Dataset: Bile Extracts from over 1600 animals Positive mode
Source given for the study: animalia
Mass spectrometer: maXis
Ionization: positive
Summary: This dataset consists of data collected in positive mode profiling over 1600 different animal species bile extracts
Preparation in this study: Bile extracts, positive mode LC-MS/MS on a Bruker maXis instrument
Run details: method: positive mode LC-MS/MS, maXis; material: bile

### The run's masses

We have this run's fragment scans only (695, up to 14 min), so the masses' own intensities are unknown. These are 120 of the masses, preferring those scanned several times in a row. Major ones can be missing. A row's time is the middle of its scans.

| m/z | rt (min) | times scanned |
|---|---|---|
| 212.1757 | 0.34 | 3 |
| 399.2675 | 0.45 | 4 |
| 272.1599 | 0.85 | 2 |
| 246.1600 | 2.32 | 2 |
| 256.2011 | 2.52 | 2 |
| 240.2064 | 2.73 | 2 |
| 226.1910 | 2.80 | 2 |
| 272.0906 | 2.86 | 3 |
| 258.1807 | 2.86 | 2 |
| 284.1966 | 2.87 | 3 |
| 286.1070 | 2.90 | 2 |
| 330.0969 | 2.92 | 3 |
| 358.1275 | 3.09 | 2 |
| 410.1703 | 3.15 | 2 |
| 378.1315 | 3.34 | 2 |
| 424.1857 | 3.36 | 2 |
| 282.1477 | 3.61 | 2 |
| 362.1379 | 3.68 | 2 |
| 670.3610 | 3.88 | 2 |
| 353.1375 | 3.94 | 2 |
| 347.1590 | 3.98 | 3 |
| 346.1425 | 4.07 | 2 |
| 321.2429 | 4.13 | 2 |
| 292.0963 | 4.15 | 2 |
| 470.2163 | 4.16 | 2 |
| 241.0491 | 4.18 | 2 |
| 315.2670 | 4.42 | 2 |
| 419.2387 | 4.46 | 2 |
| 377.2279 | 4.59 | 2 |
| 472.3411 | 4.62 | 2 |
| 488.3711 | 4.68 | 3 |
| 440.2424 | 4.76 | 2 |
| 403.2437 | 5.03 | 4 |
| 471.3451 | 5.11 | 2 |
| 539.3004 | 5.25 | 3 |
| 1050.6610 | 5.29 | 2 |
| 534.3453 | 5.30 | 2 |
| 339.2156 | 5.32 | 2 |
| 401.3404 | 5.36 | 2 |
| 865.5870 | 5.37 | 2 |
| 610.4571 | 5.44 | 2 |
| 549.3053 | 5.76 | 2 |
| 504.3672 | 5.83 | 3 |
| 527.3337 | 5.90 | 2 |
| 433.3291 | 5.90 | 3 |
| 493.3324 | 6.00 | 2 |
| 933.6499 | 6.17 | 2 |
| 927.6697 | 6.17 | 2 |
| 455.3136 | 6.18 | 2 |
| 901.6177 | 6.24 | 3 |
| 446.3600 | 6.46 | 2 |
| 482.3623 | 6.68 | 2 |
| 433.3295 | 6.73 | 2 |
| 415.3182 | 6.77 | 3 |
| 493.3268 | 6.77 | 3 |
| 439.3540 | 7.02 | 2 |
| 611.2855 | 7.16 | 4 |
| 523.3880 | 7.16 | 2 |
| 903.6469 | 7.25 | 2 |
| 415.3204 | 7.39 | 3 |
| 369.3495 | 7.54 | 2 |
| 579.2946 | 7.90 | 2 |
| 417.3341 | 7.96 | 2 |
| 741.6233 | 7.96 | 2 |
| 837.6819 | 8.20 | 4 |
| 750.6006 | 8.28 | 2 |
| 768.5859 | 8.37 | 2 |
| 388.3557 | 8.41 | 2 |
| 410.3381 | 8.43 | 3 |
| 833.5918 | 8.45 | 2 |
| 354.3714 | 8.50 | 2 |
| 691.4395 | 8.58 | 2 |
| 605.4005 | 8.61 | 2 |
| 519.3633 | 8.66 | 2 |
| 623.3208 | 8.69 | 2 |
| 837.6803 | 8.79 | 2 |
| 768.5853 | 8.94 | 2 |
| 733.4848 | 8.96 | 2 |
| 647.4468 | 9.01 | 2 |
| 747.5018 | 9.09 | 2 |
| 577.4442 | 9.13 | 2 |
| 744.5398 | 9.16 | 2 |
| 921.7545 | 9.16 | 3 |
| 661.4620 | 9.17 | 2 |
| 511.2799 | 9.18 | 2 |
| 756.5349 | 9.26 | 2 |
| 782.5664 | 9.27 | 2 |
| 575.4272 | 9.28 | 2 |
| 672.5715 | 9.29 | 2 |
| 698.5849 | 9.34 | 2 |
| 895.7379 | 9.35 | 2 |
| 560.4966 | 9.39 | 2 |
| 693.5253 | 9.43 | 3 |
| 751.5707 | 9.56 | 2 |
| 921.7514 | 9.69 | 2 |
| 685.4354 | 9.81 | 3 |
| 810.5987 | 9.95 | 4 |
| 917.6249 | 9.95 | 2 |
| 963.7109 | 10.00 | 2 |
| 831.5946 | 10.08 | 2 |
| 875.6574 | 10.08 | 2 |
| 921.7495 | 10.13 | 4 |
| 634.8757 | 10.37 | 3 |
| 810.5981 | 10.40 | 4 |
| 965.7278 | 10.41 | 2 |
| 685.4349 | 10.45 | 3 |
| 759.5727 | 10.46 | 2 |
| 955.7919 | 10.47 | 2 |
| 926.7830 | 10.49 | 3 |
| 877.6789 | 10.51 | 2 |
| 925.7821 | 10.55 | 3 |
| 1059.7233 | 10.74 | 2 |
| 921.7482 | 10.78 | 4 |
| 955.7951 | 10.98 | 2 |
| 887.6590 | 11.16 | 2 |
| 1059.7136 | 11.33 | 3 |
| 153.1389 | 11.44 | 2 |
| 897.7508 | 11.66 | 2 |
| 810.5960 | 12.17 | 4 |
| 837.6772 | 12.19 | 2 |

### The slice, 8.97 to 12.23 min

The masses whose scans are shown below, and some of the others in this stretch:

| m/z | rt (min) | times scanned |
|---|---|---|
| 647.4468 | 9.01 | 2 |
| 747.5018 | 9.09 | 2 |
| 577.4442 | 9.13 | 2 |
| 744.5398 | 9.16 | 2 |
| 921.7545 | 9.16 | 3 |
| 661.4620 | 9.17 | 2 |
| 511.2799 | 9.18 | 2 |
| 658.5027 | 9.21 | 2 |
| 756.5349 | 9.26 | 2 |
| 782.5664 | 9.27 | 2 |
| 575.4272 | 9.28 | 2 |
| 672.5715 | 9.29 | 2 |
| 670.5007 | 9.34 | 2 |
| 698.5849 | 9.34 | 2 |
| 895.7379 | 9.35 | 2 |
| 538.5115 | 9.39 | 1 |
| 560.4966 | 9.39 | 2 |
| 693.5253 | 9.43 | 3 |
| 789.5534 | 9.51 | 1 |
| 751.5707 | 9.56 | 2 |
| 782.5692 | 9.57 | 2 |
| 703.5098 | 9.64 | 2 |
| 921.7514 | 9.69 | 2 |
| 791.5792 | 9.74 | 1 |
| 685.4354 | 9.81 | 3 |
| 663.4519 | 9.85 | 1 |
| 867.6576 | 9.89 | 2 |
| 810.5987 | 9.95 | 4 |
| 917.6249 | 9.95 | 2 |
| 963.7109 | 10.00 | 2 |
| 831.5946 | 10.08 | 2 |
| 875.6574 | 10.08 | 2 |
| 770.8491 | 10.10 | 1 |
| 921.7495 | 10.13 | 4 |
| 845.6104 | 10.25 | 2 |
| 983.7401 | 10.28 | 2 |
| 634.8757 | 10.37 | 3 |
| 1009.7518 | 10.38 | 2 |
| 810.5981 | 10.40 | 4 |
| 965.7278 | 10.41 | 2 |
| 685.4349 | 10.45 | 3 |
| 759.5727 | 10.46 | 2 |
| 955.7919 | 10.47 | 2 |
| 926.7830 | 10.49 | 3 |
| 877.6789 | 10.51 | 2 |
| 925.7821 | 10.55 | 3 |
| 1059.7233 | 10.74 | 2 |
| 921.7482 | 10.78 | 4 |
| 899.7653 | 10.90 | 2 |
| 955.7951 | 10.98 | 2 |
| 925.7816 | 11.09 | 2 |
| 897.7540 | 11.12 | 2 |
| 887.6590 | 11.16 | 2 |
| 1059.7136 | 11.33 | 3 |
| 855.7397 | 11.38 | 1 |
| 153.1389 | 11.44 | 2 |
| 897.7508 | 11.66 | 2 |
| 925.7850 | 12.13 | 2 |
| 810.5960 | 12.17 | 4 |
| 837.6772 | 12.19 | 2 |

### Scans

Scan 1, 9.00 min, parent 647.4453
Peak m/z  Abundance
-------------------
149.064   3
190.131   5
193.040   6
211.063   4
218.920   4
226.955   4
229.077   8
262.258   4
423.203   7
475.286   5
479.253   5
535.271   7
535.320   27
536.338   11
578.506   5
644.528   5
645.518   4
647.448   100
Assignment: Unknown.

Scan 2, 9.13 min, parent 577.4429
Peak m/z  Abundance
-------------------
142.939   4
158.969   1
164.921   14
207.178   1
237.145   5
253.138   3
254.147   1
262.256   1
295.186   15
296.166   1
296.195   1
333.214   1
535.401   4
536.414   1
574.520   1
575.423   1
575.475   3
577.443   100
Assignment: Ion formula probably C35H61O6+. A better scan would help confirm this.

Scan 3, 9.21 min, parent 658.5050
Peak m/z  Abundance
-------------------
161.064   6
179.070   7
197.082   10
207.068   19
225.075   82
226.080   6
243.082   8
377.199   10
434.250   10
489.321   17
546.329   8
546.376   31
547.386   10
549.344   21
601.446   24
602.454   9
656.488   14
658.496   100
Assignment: Tentative formulas, best first: C37H72NO6S+, score 0.15.

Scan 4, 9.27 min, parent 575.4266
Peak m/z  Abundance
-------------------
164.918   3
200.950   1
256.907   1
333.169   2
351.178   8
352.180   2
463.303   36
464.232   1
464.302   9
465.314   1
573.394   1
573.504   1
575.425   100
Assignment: Ion formula probably C33H60NaO6+. A better scan would help confirm this. (p = 0.69).
Chance of each structure for C33H60O6 [M+Na]+: tris(2-ethylhexyl) cyclohexane-1,2,4-tricarboxylate, CCCCC(CC)COC(=O)C1CCC(C(=O)OCC(CC)CCCC)C(C(=O)OCC(CC)CCCC)C1: 0.09; tris(2-ethylhexyl) cyclohexane-1,3,5-tricarboxylate, CCCCC(CC)COC(=O)C1CC(C(=O)OCC(CC)CCCC)CC(C(=O)OCC(CC)CCCC)C1: 0.04; tris(6-methylheptyl) cyclohexane-1,2,4-tricarboxylate, CC(C)CCCCCOC(=O)C1CCC(C(=O)OCCCCCC(C)C)C(C(=O)OCCCCCC(C)C)C1: 0.04; tris(6-methylheptyl) cyclohexane-1,3,5-tricarboxylate, CC(C)CCCCCOC(=O)C1CC(C(=O)OCCCCCC(C)C)CC(C(=O)OCCCCCC(C)C)C1: 0.03; tris(2-ethylhexyl) cyclohexane-1,2,3-tricarboxylate, CCCCC(CC)COC(=O)C1CCCC(C(=O)OCC(CC)CCCC)C1C(=O)OCC(CC)CCCC: 0.03; not listed: 0.77
Peak assignments: m/z 333.169 C17H26NaO5+; m/z 351.178 C17H28NaO6+; m/z 463.303 C25H44NaO6+; m/z 575.425 precursor

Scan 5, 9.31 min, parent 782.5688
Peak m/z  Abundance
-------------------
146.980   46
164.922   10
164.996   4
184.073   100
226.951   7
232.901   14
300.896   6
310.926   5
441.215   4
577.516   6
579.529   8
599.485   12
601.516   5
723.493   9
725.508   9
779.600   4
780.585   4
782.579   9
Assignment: Likely the lipid PC 36:4 (C44H80NO8P, [M+H]+). (p = 0.76).
Peak assignments: m/z 164.996 C4H6O5P+; m/z 184.073 C5H15NO4P+; m/z 577.516 C37H69O4+; m/z 601.516 C39H69O4+; m/z 723.493 C41H72O8P+ loss of C3H9N; m/z 725.508 C41H74O8P+ loss of C3H7N

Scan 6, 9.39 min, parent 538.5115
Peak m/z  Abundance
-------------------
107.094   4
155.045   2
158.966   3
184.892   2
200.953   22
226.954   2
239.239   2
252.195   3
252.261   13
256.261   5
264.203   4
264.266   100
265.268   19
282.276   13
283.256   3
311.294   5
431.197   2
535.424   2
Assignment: Likely the lipid Cer 34:1;O2 (C34H67NO3, [M+H]+). A better scan would help confirm this. (p = 0.72).
Peak assignments: m/z 256.261 C16H34NO+; m/z 264.266 C18H34N+; m/z 282.276 C18H36NO+; m/z 311.294 C20H39O2+

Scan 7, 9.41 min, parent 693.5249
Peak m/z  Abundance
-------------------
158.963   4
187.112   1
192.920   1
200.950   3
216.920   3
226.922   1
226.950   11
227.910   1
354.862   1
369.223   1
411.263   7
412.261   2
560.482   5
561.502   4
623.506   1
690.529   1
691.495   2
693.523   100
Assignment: Likely inorganic or metal-containing ion. A better scan would help confirm this. (p = 0.78)

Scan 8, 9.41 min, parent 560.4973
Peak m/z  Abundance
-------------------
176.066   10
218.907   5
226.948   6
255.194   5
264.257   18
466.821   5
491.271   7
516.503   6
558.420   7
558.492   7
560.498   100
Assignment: Elutes with scan 6, and together they fit one molecule, C34H67NO3, as [M+H]+ there and [M+Na]+ here. From this scan alone: Ion formula probably C36H66NO3+. A better scan would help confirm this.

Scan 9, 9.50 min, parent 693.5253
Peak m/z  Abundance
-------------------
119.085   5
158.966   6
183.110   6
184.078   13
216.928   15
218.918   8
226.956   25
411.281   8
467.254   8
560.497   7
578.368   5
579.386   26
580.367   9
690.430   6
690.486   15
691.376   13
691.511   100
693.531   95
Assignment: Likely inorganic or metal-containing ion. A better scan would help confirm this. (p = 0.78)

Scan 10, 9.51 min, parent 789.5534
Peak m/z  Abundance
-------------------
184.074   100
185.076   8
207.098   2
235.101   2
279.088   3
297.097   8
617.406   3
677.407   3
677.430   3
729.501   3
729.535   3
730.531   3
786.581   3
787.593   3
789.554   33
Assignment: Tentatively the lipid SM 40:8;O3 (C45H77N2O7P, [M+H]+). (p = 0.53)

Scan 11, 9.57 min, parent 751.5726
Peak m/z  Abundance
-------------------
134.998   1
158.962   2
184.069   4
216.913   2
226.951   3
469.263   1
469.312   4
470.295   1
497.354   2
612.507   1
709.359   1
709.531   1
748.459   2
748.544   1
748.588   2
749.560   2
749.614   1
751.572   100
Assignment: Ion formula probably C43H80N2O6P+.

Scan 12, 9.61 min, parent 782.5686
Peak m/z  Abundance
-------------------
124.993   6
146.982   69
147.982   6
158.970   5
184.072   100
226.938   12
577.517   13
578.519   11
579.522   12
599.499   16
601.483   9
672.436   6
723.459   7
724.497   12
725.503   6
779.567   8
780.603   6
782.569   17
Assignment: Tentatively the lipid PC 36:4 (C44H80NO8P, [M+H]+). (p = 0.59).
Peak assignments: m/z 184.072 C5H15NO4P+; m/z 577.517 C37H69O4+; m/z 725.503 C41H74O8P+ loss of C3H7N; m/z 782.569 precursor

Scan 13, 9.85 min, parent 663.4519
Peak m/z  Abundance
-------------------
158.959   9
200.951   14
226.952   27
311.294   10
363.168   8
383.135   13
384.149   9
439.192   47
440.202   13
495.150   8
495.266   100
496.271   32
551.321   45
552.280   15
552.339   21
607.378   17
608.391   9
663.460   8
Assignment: The ion is C42H64O4P+. A better scan would help confirm this. Much of the strong signal is not assigned to this ion.

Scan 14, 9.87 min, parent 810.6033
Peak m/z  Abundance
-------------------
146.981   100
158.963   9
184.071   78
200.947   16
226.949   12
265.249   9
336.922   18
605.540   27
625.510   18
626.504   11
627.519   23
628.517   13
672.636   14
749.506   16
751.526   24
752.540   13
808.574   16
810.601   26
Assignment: The ion is C46H85NO8P+. A better scan would help confirm this.

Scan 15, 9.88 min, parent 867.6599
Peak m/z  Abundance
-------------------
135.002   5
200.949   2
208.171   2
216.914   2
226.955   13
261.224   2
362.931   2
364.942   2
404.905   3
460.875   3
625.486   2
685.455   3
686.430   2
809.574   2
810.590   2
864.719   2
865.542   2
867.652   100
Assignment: Ion formula probably C49H92N2O8P+. A better scan would help confirm this.

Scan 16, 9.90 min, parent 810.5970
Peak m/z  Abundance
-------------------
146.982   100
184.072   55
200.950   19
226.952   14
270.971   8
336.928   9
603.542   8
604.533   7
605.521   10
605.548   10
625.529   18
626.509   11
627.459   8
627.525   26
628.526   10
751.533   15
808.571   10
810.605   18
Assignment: The ion is C46H85NO8P+.

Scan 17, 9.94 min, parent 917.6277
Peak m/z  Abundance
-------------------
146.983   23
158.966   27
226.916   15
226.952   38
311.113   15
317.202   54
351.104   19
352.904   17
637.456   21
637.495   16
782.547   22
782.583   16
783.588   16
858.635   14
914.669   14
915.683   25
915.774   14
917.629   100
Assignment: Unassigned.

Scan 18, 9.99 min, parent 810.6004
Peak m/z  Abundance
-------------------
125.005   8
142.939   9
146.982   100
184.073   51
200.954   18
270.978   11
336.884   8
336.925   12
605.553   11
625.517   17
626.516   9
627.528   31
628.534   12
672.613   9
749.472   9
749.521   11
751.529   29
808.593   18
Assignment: Ion C46H85NO8P+, likely [M+H]+ of C46H84NO8P; structure open. (p = 0.76). Likely class: Glycerophospholipids.
Peak assignments: m/z 146.982 C4H4O4P+; m/z 184.073 C5H15NO4P+; m/z 605.553 C39H73O4+; m/z 751.529 C43H76O8P+ loss of C3H9N

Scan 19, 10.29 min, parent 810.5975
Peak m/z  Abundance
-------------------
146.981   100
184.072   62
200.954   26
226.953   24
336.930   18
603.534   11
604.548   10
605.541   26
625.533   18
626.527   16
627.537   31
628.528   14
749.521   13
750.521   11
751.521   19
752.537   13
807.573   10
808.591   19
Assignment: Ion formula probably C46H85NO8P+. (p = 0.84). Likely class: Glycerophospholipids.
Peak assignments: m/z 184.072 C5H15NO4P+; m/z 603.534 C39H71O4+; m/z 627.537 C41H71O4+; m/z 628.528 C40H70NO4+; m/z 751.521 C43H76O8P+ loss of C3H9N

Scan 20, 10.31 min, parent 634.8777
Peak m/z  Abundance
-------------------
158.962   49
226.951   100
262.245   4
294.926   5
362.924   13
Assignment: Likely salt cluster ion. (p = 0.80)

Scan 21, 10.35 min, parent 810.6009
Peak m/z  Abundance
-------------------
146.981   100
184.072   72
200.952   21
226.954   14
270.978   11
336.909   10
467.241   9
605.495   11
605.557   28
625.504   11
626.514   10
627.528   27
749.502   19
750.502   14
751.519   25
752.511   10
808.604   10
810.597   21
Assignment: Ion formula probably C46H85NO8P+.

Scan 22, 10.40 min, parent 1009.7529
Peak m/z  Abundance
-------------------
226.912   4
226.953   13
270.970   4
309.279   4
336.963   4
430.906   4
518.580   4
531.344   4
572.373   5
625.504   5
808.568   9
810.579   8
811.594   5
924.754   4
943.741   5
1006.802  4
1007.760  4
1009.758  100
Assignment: Ion formula probably C56H106NaO13+. This ion alone may not settle the call.

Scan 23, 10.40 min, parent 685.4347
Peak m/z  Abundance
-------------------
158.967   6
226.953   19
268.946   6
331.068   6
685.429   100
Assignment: Likely siloxane background ion. A better scan would help confirm this. (p = 0.93)

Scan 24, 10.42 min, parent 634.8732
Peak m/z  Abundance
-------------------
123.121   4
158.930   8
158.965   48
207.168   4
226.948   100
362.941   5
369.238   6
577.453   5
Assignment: Likely salt cluster ion. (p = 0.80)

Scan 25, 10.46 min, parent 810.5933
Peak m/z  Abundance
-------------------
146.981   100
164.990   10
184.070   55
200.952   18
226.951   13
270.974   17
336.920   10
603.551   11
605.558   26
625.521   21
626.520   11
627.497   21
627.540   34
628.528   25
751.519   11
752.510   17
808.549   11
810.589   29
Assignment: Ion formula probably C46H85NO8P+.

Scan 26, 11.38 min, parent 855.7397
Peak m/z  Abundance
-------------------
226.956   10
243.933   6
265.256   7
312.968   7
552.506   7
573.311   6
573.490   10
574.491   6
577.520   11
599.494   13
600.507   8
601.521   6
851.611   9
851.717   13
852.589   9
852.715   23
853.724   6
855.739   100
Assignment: Ion formula probably C55H99O6+.

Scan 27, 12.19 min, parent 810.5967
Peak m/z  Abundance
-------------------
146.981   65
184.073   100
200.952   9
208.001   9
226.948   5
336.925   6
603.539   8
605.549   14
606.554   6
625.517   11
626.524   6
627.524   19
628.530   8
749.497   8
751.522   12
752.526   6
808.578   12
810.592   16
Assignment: The ion is C44H86NNaO8P+. (p = 0.95). Likely class: Glycerophospholipids.
Peak assignments: m/z 146.981 C2H5NaO4P+; m/z 603.539 C39H71O4+; m/z 751.522 C41H77NaO8P+ loss of C3H9N; m/z 810.592 precursor

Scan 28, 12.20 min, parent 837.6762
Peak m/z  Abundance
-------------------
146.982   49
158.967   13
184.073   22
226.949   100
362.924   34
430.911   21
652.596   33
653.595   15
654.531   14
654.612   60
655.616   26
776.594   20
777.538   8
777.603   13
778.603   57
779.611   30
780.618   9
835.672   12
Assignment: Neutral losses: C3H9N to 778.603. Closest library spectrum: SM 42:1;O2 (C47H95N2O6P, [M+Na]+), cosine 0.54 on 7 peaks; too weak to name it.

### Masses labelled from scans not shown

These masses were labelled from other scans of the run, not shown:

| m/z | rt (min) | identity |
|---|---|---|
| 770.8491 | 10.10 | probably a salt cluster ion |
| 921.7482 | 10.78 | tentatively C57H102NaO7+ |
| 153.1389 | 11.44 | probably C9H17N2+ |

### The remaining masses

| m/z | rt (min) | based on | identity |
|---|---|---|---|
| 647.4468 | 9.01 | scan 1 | not assigned |
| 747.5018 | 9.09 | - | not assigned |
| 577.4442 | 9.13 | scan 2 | tentatively C35H61O6+ |
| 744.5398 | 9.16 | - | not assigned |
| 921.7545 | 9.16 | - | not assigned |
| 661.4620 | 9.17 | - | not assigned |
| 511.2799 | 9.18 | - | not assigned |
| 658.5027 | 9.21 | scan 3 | not assigned |
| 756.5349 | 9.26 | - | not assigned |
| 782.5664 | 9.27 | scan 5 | likely PC 36:4, C44H80NO8P [M+H]+ |
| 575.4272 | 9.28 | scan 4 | tentatively C33H60NaO6+ |
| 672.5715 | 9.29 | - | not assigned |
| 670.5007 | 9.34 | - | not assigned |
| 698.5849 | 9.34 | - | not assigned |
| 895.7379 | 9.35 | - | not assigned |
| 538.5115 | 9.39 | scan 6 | likely Cer 34:1;O2, C34H67NO3 [M+H]+ |
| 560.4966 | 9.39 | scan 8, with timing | tentatively C36H66NO3+, though it may just be [M+Na]+ of the molecule that gives 538.5115 (likely Cer 34:1;O2) |
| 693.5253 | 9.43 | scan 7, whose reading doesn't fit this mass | not assigned |
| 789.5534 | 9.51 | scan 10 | tentatively SM 40:8;O3, C45H77N2O7P [M+H]+ |
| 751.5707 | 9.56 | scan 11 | tentatively C43H80N2O6P+ |
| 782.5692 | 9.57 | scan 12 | tentatively PC 36:4, C44H80NO8P [M+H]+ |
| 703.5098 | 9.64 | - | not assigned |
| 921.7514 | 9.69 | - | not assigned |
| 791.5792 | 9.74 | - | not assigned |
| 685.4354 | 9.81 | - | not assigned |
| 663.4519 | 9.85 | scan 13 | probably C42H64O4P+ (the spectrum may be mixed) |
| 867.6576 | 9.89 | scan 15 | tentatively C49H92N2O8P+ |
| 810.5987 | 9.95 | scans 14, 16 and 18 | probably C46H84NO8P [M+H]+ |
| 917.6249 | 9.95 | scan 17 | not assigned |
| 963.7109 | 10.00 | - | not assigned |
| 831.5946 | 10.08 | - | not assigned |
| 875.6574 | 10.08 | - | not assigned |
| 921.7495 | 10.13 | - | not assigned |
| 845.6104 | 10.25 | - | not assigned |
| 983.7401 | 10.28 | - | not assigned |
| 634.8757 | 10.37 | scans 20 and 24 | probably a salt cluster ion |
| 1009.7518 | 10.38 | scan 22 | tentatively C56H106NaO13+ |
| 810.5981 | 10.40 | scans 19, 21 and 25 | tentatively C46H85NO8P+ |
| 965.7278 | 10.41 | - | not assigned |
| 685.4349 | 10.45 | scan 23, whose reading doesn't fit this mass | not assigned |
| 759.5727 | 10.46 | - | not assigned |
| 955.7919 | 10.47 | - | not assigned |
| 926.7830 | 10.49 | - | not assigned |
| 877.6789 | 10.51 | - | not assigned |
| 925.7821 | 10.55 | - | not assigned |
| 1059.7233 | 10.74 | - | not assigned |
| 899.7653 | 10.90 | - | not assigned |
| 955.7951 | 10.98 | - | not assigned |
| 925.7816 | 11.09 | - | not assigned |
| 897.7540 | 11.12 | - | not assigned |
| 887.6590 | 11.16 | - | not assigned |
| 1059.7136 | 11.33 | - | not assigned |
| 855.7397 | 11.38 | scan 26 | tentatively C55H99O6+ |
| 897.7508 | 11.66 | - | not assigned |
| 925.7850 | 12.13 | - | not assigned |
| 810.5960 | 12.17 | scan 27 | C44H86NNaO8P+ |
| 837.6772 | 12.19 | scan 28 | not assigned |